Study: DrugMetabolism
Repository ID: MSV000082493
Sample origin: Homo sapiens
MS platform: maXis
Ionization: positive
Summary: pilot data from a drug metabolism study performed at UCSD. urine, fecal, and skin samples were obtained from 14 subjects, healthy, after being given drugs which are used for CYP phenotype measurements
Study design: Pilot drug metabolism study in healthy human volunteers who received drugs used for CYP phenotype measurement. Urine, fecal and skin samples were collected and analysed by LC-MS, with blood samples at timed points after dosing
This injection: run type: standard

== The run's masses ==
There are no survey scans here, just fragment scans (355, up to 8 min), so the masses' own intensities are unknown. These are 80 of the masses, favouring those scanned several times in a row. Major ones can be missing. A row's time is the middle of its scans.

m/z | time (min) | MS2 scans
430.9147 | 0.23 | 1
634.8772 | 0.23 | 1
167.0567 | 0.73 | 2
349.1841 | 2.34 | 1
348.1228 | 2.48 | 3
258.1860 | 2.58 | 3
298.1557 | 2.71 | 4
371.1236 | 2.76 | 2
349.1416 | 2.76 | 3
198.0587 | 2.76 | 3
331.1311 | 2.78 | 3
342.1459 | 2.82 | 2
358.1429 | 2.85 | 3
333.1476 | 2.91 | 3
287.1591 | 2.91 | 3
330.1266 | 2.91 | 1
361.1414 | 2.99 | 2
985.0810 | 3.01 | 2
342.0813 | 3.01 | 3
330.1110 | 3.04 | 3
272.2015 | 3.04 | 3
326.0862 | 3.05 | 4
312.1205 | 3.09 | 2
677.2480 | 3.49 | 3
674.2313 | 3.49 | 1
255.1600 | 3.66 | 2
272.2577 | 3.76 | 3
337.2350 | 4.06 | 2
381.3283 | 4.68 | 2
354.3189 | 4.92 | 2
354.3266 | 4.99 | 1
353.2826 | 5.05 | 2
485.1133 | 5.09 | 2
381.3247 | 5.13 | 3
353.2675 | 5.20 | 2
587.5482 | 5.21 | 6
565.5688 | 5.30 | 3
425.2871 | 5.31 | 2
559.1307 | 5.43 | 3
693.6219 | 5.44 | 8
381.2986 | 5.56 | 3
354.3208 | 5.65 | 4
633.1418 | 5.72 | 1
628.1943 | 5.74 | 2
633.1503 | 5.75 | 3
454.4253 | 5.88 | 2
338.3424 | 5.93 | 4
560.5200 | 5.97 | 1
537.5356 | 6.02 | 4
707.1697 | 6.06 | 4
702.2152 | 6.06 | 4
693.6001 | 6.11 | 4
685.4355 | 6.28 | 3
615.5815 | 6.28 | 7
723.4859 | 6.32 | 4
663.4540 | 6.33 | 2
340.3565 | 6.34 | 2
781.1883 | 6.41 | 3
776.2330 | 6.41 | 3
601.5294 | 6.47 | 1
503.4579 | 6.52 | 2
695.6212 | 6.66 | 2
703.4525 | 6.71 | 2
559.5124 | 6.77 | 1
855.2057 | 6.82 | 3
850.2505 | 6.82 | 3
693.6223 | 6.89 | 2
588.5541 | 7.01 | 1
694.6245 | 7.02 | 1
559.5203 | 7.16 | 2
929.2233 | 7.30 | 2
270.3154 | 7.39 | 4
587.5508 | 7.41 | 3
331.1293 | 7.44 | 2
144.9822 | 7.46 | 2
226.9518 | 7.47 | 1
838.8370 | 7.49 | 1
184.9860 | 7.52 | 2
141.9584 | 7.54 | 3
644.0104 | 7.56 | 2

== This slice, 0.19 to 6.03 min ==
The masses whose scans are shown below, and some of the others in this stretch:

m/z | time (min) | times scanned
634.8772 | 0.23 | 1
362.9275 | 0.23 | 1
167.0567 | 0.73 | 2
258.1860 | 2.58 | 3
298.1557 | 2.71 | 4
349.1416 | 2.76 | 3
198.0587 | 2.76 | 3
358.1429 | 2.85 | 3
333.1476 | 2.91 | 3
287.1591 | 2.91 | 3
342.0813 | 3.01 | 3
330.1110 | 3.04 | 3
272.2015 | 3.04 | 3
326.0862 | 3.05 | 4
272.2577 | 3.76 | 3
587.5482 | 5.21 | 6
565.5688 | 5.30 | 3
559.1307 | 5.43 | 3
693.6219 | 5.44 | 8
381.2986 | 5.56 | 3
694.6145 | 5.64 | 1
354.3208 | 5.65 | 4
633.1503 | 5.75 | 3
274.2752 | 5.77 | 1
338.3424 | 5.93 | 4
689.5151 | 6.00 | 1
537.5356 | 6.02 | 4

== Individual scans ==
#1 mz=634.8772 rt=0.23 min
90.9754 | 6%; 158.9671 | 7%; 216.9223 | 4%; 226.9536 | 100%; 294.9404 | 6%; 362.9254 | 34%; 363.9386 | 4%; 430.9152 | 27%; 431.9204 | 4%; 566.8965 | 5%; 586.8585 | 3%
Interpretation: Likely salt cluster ion. Estimated probability 0.80.

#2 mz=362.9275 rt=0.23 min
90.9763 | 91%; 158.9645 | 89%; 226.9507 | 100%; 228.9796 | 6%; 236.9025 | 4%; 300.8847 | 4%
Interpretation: Likely salt cluster ion. Estimated probability 0.80.

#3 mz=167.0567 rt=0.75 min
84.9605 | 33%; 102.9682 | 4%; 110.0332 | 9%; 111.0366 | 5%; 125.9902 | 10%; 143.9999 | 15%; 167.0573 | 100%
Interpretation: Tentative composition C6H7N4O2+.

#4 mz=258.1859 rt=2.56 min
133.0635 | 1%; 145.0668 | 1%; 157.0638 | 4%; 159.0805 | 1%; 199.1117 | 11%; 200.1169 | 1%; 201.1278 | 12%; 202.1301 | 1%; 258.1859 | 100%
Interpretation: Putatively Dextrorphan (C17H23NO, [M+H]+): CN1CCC23CCCCC2C1Cc1ccc(O)cc13. Class: Alkaloids and derivatives > Morphinans.
Peak assignments: 133.0635 C9H9O+; 157.0638 C11H9O+; 199.1117 C14H15O+ (loss of C3H9N); 201.1278 C14H17O+ (loss of C3H7N); 258.1859 precursor

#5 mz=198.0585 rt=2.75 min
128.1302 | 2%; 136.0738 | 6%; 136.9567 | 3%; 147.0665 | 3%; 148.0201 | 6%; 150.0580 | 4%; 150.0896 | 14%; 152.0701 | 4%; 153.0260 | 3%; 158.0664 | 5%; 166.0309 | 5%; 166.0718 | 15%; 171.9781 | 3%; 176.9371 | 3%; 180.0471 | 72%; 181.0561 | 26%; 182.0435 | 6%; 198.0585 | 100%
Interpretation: Tentative composition C9H12NO2S+. Estimated probability 0.50.
Peak assignments: 136.0738 C8H10NO+ (loss of CH2OS); 148.0201 C8H6NS+; 150.0896 C9H12NO+ (loss of OS); 152.0701 C8H10NO2+ (loss of CH2S); 166.0309 C8H8NOS+ (loss of CH4O); 180.0471 C9H10NOS+ (loss of H2O); 198.0585 precursor

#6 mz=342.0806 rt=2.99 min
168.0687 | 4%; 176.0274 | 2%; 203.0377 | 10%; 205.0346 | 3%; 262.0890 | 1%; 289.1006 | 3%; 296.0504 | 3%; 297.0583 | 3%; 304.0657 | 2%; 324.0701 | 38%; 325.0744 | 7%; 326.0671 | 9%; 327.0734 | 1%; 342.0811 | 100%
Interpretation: Putatively alpha-Hydroxymidazolam (C18H13ClFN3O, [M+H]+): OCc1ncc2n1-c1ccc(Cl)cc1C(c1ccccc1F)=NC2.
Peak assignments: 176.0274 C7H8ClFNO+; 297.0583 C17H11ClFN2+ (loss of CH3NO); 304.0657 C15H12ClFN3O+ (loss of C3H2); 324.0701 C18H12ClFN3+ (loss of H2O); 342.0811 precursor

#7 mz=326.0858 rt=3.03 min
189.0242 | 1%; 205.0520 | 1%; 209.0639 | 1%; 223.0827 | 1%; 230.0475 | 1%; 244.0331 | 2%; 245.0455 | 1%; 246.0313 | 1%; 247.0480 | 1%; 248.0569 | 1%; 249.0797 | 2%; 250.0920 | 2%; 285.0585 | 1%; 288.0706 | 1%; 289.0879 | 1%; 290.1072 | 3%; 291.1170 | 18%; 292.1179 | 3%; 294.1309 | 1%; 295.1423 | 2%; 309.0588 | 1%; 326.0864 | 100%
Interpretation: C18H13ClFN3, seen as [M+H]+. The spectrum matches Midazolam, Cc1ncc2n1-c1ccc(Cl)cc1C(c1ccccc1F)=NC2 (MSI level 2).
Peak assignments: 205.0520 C11H10ClN2+; 230.0475 C12H9ClN3+ (loss of C6H5F); 244.0331 C14H8ClFN+ (loss of C4H6N2); 249.0797 C16H10FN2+ (loss of C2H4ClN); 285.0585 C16H11ClFN2+ (loss of C2H3N); 290.1072 C18H13FN3+ (loss of HCl); 309.0588 C18H11ClFN2+ (loss of NH3); 326.0864 precursor

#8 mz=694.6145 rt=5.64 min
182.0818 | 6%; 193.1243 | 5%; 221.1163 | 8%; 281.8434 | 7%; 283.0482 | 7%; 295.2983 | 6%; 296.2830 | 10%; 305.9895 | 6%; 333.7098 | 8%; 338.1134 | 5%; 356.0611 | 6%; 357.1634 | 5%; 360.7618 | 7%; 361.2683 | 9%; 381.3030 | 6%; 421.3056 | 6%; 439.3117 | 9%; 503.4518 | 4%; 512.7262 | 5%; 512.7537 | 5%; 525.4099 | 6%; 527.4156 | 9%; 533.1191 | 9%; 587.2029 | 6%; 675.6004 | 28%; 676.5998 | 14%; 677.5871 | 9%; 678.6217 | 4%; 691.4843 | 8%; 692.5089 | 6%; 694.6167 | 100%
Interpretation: Neutral losses: NH3 to 677.5871, H2O to 676.5998.

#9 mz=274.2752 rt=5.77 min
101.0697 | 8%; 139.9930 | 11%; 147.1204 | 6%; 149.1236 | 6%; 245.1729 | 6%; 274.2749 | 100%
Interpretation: Tentative composition C16H36NO2+.

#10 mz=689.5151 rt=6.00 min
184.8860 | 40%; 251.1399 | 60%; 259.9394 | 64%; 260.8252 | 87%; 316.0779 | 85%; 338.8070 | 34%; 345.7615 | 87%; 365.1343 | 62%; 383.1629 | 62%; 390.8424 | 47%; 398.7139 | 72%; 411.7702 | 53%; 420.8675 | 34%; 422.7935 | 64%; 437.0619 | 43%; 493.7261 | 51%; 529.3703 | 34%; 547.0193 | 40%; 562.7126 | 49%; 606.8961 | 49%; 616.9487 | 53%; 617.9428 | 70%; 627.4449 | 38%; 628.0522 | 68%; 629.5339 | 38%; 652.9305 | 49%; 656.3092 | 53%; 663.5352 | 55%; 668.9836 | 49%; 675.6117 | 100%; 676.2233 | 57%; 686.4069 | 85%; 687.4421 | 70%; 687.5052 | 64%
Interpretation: Tentative composition C36H74NaO10+. This ion alone may not settle the call. Some main peaks are unassigned, so the spectrum may be mixed.

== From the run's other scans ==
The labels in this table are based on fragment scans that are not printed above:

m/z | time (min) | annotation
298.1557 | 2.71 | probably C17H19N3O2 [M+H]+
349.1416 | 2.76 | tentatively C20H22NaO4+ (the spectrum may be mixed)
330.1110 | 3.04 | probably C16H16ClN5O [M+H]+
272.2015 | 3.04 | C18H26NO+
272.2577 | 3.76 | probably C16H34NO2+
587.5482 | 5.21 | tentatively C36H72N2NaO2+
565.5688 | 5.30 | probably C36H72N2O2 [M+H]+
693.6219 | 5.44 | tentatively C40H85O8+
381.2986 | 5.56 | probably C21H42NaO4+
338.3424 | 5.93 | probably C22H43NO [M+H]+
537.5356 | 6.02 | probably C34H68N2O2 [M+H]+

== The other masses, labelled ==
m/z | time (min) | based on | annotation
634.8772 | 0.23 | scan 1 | probably a salt cluster ion
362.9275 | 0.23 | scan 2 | probably a salt cluster ion
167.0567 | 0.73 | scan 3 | tentatively C6H7N4O2+
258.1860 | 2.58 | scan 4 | putatively Dextrorphan, C17H23NO [M+H]+
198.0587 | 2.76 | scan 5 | tentatively C9H12NO2S+
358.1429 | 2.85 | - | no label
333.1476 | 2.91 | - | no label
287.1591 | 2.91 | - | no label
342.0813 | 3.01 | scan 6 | putatively alpha-Hydroxymidazolam, C18H13ClFN3O [M+H]+
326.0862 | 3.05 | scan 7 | putatively Midazolam, C18H13ClFN3 [M+H]+
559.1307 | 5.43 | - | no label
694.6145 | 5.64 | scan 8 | no label
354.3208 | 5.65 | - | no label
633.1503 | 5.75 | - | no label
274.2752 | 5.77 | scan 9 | tentatively C16H36NO2+
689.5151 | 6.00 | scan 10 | tentatively C36H74NaO10+ (the spectrum may be mixed)